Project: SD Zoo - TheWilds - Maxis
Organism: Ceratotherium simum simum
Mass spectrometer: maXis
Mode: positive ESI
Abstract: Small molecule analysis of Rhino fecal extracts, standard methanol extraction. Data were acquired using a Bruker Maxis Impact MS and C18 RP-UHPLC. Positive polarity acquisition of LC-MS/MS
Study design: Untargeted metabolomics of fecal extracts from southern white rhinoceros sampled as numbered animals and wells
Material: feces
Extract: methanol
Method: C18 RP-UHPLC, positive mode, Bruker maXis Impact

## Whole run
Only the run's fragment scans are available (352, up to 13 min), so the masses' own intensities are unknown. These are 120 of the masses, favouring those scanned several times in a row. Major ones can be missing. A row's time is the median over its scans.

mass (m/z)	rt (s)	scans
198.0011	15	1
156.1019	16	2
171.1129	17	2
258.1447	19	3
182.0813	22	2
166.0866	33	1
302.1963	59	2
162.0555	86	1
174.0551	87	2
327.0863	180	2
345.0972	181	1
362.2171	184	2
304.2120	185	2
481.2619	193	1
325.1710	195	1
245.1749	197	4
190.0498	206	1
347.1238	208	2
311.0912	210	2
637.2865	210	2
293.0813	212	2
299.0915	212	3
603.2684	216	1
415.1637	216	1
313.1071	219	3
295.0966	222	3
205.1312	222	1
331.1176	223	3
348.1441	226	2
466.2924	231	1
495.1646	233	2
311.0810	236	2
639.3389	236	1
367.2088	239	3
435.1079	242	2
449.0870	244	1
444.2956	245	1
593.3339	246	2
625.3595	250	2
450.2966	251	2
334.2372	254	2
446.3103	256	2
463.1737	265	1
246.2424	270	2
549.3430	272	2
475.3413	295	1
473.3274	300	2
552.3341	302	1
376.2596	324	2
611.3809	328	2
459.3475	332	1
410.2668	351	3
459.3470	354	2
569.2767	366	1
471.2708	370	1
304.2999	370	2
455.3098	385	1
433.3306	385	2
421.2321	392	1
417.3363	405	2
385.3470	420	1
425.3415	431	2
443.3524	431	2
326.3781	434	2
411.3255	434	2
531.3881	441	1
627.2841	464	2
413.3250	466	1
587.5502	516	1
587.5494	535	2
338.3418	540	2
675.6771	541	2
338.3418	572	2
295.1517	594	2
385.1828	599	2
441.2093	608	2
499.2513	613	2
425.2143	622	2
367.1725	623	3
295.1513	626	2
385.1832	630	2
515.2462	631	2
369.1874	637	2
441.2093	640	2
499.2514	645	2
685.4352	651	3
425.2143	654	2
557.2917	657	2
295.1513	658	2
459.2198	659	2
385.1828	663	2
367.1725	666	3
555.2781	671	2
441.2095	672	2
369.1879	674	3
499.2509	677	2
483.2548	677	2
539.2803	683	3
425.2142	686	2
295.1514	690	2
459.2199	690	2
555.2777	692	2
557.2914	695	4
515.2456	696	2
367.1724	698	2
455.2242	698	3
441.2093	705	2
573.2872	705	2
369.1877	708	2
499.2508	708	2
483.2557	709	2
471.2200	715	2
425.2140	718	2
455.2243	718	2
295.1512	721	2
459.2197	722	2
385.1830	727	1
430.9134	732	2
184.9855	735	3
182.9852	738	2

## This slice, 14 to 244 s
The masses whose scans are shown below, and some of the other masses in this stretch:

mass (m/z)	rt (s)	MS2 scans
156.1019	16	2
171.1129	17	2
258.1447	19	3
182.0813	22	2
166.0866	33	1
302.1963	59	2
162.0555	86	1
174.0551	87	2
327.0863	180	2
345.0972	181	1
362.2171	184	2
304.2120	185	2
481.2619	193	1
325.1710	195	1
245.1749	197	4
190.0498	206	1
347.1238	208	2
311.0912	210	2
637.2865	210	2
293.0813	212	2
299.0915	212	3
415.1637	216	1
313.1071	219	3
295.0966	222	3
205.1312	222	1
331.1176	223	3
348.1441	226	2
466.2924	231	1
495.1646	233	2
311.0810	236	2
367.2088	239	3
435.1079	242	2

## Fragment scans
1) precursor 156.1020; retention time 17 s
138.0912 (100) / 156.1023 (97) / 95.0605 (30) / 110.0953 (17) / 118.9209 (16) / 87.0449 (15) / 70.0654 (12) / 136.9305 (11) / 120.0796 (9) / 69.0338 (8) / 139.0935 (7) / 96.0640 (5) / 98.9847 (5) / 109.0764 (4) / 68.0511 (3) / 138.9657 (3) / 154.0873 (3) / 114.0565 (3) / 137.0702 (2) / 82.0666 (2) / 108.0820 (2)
Ion C8H14NO2+, likely [M+H]+ of C8H13NO2; structure open. This scan alone may not settle the call.
Ranked candidates for C8H13NO2 [M+H]+:
O=C(O)CCCN1C=CCC1 (in silico), p=5%
Laburninic acid, O=C(O)C1CCN2CCCC12, p=5%
something else, p=90%
Annotated peaks:
69.0338 C4H5O+ loss of C4H9NO
70.0654 C4H8N+ loss of C4H6O2
87.0449 C4H7O2+ loss of C4H7N
138.0912 C8H12NO+ loss of H2O
156.1023 precursor

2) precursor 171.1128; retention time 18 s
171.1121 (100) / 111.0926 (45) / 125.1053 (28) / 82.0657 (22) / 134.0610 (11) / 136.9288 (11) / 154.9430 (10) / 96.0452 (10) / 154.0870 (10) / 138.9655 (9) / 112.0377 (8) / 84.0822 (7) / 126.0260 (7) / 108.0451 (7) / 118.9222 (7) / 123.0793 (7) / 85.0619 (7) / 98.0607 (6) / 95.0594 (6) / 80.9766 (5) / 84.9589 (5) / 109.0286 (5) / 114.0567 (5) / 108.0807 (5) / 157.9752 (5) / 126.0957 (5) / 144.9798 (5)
Ion C8H15N2O2+, likely [M+H]+ of C8H14N2O2; structure open.

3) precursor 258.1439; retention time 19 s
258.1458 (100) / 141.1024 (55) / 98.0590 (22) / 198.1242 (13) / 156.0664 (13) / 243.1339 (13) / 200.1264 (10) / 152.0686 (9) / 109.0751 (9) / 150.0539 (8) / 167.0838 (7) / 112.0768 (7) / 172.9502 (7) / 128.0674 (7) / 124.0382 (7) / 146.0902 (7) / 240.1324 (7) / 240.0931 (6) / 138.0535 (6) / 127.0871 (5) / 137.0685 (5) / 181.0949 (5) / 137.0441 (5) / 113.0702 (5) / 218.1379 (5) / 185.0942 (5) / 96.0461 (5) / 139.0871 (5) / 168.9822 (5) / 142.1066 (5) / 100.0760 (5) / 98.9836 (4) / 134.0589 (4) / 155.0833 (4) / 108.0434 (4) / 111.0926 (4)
Tentative composition C11H20N3O4+. This scan alone may not settle the call.

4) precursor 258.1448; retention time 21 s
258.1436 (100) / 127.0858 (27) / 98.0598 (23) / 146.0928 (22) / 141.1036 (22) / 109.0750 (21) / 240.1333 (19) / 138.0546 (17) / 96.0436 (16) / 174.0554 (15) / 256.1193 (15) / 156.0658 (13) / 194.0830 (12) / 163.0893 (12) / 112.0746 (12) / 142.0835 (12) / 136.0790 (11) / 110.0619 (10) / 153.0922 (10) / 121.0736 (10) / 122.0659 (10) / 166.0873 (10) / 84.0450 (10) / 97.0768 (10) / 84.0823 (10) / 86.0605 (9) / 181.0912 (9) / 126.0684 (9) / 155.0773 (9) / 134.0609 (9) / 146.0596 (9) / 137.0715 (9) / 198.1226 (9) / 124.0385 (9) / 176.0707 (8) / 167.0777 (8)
Tentative composition C11H20N3O4+.
Annotated peaks:
84.0450 C4H6NO+ loss of C7H14N2O3
86.0605 C4H8NO+ loss of C7H12N2O3
96.0436 C5H6NO+ loss of C6H14N2O3
97.0768 C5H9N2+ loss of C6H11NO4
98.0598 C5H8NO+ loss of C6H12N2O3
109.0750 C6H9N2+ loss of C5H11NO4
124.0385 C6H6NO2+ loss of C5H14N2O2
127.0858 C6H11N2O+ loss of C5H9NO3
134.0609 C8H8NO+
137.0715 C7H9N2O+ loss of C4H11NO3
138.0546 C7H8NO2+ loss of C4H12N2O2
146.0596 C9H8NO+
146.0928 C5H12N3O2+ loss of C6H8O2
156.0658 C7H10NO3+ loss of C4H10N2O
176.0707 C10H10NO2+
240.1333 C11H18N3O3+ loss of H2O
258.1436 precursor

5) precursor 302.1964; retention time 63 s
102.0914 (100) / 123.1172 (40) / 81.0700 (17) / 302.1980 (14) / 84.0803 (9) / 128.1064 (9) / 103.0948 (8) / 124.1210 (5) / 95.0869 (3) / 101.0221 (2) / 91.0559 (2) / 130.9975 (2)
[M+H]+ of C15H27NO5; best candidate, uncertain: CC1(C)CC(OC(=O)CCC(=O)O)CC(C)(C)N1CCO.
Ranked candidates for C15H27NO5 [M+H]+:
CC1(C)CC(OC(=O)CCC(=O)O)CC(C)(C)N1CCO, p=65%
CC1(C)CC(O)CC(C)(C)N1CCOC(=O)CCC(=O)O, p=5%
CCON1C(C)(C)CC(OC(=O)CCC(=O)O)CC1(C)C, p=4%
CC(O)N1C(C)(C)CC(OC(=O)CCC(=O)O)CC1(C)C, p=3%
something else, p=23%
Annotated peaks:
81.0700 C6H9+
84.0803 C5H10N+
102.0914 C5H12NO+
123.1172 C9H15+ loss of C6H13NO5
128.1064 C7H14NO+ loss of C8H14O4
302.1980 precursor

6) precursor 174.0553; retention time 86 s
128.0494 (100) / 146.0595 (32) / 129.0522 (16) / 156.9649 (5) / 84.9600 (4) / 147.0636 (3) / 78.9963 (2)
[M+H]+ of C10H7NO2; best candidate, uncertain: 2-quinolinecarboxylic acid, O=C(O)c1ccc2ccccc2n1.
Ranked candidates for C10H7NO2 [M+H]+:
2-quinolinecarboxylic acid, O=C(O)c1ccc2ccccc2n1, p=64%
something else, p=36%
Annotated peaks:
128.0494 C9H6N+ loss of CH2O2
146.0595 C9H8NO+ loss of CO

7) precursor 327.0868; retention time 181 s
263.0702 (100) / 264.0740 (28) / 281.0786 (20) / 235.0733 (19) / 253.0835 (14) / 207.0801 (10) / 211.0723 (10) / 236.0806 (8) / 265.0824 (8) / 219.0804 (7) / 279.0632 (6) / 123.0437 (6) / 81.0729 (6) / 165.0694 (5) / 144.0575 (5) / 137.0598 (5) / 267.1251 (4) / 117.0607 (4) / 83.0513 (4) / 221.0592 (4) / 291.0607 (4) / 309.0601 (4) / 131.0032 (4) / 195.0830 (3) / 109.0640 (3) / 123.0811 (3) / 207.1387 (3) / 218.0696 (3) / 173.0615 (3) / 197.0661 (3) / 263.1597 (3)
Composition C18H15O6+; not identified further. This scan alone may not settle the call.
Annotated peaks:
137.0598 C8H9O2+ loss of C10H6O4
165.0694 C13H9+ loss of C5H6O6
207.0801 C15H11O+ loss of C3H4O5
219.0804 C16H11O+ loss of C2H4O5
263.0702 C17H11O3+ loss of CH2O2 + H2O

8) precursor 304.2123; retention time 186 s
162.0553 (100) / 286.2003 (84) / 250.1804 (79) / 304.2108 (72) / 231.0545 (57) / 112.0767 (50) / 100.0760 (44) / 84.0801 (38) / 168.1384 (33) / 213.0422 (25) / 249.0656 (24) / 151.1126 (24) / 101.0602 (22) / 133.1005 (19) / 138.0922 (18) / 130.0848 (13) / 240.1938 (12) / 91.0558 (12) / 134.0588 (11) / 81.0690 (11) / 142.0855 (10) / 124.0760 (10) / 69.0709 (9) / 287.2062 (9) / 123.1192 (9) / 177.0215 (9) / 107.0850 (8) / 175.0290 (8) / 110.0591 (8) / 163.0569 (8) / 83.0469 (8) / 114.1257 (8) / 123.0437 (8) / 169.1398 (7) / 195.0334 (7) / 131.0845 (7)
Ion C15H30NO5+, likely [M+H]+ of C15H29NO5; structure open.
Ranked candidates for C15H29NO5 [M+H]+:
O=C(O)CCCCCCCC(O)CNCCCCC(=O)O (in silico), p=11%
something else, p=89%
Annotated peaks:
81.0690 C6H9+
84.0801 C5H10N+
100.0760 C5H10NO+
101.0602 C5H9O2+
107.0850 C8H11+
110.0591 C6H8NO+
124.0760 C7H10NO+
131.0845 C10H11+
133.1005 C10H13+
138.0922 C8H12NO+
142.0855 C7H12NO2+ loss of C8H18O3
151.1126 C10H15O+
168.1384 C10H18NO+ loss of C5H12O4
250.1804 C15H24NO2+ loss of 3 H2O
286.2003 C15H28NO4+ loss of H2O
304.2108 precursor

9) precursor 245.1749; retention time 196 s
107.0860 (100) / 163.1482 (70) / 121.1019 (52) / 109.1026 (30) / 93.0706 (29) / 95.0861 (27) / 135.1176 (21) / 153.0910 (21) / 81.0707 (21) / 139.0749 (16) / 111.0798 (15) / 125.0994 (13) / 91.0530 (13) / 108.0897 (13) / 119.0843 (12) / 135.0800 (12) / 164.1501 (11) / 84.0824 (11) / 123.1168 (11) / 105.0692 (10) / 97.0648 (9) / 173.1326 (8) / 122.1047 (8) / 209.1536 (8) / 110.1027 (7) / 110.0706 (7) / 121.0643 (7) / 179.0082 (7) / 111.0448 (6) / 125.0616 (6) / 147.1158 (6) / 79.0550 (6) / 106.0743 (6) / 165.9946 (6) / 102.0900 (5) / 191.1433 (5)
Low-mass fragments fit 123.1168 C9H15+, 110.0706 C5H8N3+, 97.0648 C6H9O+, 95.0861 C7H11+.

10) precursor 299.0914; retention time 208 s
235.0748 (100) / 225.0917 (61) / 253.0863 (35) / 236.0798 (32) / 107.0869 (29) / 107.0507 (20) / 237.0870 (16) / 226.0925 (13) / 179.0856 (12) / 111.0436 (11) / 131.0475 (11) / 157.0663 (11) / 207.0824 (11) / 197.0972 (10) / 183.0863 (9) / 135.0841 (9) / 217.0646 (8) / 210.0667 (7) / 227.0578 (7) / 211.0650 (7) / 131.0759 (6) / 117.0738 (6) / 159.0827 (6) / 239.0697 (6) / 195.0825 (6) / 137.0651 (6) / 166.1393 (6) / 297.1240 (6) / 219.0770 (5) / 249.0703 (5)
Ion C17H15O5+, likely [M+H]+ of C17H14O5; structure open.
Annotated peaks:
111.0436 C6H7O2+ loss of C11H8O3
179.0856 C14H11+ loss of C3H4O5
217.0646 C16H9O+
225.0917 C15H13O2+ loss of C2H2O3
235.0748 C16H11O2+ loss of CH2O2 + H2O
239.0697 C15H11O3+ loss of C2H4O2
253.0863 C16H13O3+ loss of CH2O2

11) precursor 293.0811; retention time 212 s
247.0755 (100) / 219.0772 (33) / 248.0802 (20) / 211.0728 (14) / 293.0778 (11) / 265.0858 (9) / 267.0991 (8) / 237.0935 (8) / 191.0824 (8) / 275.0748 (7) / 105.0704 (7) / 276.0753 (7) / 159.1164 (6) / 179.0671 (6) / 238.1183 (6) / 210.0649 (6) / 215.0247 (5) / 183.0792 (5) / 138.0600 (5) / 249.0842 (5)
Ion C18H13O4+, likely [M+H]+ of C18H12O4; structure open. This scan alone may not settle the call.
Ranked candidates for C18H12O4 [M+H]+:
Polyporic acid, O=C1C(O)=C(c2ccccc2)C(=O)C(O)=C1c1ccccc1, p=9%
Tanshinol A, Cc1coc2c1C(=O)C(=O)c1c-2ccc2c(CO)cccc12, p=6%
O=C1C(O)=CC2=COC(=O)C3C=CC(c4ccccc4)=C1C23, p=5%
2,3-bis(4-hydroxyphenyl)cyclohexa-2,5-diene-1,4-dione, O=C1C=CC(=O)C(c2ccc(O)cc2)=C1c1ccc(O)cc1, p=3%
something else, p=77%
Annotated peaks:
247.0755 C17H11O2+ loss of CH2O2
265.0858 C17H13O3+ loss of CO
293.0778 precursor

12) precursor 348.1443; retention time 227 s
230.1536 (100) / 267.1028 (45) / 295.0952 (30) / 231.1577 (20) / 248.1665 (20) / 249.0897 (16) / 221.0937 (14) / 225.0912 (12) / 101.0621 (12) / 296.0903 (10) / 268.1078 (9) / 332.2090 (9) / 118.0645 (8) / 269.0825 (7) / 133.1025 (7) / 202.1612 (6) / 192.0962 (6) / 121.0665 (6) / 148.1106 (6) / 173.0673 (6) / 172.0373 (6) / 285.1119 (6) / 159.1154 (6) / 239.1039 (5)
Composition C18H22NO6+; not identified further. This scan alone may not settle the call.
Annotated peaks:
225.0912 C15H13O2+ loss of C3H9NO4
230.1536 C15H20NO+ loss of C3H2O5
267.1028 C17H15O3+
285.1119 C17H17O4+ loss of CH5NO2
295.0952 C18H15O4+ loss of 2 H2O + NH3
296.0903 C17H14NO4+

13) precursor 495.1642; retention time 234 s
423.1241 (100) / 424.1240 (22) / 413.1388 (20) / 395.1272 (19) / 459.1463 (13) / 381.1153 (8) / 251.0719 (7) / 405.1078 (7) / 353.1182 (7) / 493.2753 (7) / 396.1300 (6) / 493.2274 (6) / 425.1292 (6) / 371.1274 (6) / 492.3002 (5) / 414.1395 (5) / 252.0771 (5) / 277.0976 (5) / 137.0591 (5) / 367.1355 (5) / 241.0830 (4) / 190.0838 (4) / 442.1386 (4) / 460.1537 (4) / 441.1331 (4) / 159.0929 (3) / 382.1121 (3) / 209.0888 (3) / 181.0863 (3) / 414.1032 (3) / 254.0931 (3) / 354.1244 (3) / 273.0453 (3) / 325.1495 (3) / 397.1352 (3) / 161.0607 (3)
Tentative composition C27H27O9+. Another ion of the same compound would help confirm this.
Annotated peaks:
137.0591 C8H9O2+
353.1182 C24H17O3+
371.1274 C24H19O4+ loss of C3H8O5
395.1272 C26H19O4+
413.1388 C26H21O5+
423.1241 C27H19O5+

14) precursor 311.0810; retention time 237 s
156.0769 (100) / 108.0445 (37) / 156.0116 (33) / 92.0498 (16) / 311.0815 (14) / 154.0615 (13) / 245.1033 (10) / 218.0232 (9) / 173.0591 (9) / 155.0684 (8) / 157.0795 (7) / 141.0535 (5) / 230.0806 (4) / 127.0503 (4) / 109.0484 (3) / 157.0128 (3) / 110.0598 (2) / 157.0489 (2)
[M+H]+ of C12H14N4O4S, probably Sulfadimethoxine, COc1cc(NS(=O)(=O)c2ccc(N)cc2)nc(OC)n1. Likely class: Benzene and substituted derivatives.
Ranked candidates for C12H14N4O4S [M+H]+:
Sulfadimethoxine, COc1cc(NS(=O)(=O)c2ccc(N)cc2)nc(OC)n1, p=79%
sulphamoprine, COc1cc(OC)nc(NS(=O)(=O)c2ccc(N)cc2)n1, p=9%
Sulfadoxine, COc1ncnc(NS(=O)(=O)c2ccc(N)cc2)c1OC, p=5%
something else, p=7%
Annotated peaks:
92.0498 C6H6N+ from *c1ccc(N)cc1
108.0445 C6H6NO+
154.0615 C6H8N3O2+ from *Nc1cc(OC)nc(OC)n1
156.0116 C6H6NO2S+ from *S(=O)(=O)c1ccc(N)cc1
156.0769 C6H10N3O2+ from *Nc1cc(OC)nc(OC)n1
218.0232 C6H8N3O4S+ from *S(=O)(=O)Nc1cc(OC)nc(OC)n1
245.1033 C12H13N4O2+ loss of H2O2S
311.0815 precursor

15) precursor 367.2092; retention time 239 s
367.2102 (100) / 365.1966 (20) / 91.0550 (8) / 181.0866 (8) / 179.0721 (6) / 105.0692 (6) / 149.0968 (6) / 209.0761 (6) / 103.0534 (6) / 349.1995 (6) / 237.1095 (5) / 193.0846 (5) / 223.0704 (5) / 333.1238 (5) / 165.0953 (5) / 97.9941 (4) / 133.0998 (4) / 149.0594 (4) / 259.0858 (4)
Tentative composition C18H32NaO6+. This scan alone may not settle the call.

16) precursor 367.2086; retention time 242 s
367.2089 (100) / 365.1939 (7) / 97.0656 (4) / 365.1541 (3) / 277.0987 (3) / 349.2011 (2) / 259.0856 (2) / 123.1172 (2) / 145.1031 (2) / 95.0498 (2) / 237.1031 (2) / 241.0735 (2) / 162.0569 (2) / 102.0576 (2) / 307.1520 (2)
Tentative composition C18H32NaO6+.

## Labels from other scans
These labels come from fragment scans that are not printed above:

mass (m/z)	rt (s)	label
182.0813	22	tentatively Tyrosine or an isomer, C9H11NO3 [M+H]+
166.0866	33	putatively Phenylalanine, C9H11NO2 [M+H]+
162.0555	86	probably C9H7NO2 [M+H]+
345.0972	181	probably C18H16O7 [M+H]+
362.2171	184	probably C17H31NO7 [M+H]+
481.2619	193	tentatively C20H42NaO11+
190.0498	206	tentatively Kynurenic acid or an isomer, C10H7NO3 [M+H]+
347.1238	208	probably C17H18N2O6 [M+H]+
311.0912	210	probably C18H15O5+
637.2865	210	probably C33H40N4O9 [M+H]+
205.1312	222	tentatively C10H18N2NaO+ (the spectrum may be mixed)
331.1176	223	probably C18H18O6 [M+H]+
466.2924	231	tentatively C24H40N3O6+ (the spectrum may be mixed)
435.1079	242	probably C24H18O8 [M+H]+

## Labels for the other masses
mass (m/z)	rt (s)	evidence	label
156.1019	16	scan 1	probably C8H13NO2 [M+H]+
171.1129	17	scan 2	probably C8H14N2O2 [M+H]+
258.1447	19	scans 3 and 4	tentatively C11H20N3O4+
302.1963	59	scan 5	tentatively CC1(C)CC(OC(=O)CCC(=O)O)CC(C)(C)N1CCO, C15H27NO5 [M+H]+, usually a lab contaminant
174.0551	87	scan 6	tentatively 2-quinolinecarboxylic acid, C10H7NO2 [M+H]+
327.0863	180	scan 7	probably C18H15O6+
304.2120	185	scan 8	probably C15H29NO5 [M+H]+
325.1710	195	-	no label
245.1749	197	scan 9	no label
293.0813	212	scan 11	probably C18H12O4 [M+H]+
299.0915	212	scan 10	probably C17H14O5 [M+H]+
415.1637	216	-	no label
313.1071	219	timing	probably [M+H-H2O]+ of the molecule that gives 331.1176 (C18H18O6)
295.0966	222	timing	probably [M+H-2H2O]+ of the molecule that gives 331.1176 (C18H18O6)
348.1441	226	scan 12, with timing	probably [M+NH4]+ of the molecule that gives 331.1176 (C18H18O6)
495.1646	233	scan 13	tentatively C27H27O9+
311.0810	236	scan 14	likely Sulfadimethoxine, C12H14N4O4S [M+H]+, often an added standard
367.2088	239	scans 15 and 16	tentatively C18H32NaO6+

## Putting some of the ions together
- At 223 s, 4 masses probably come from one molecule, C18H18O6: 331.1176 [M+H]+, 348.1441 [M+NH4]+, 313.1071 [M+H-H2O]+ and 295.0966 [M+H-2H2O]+.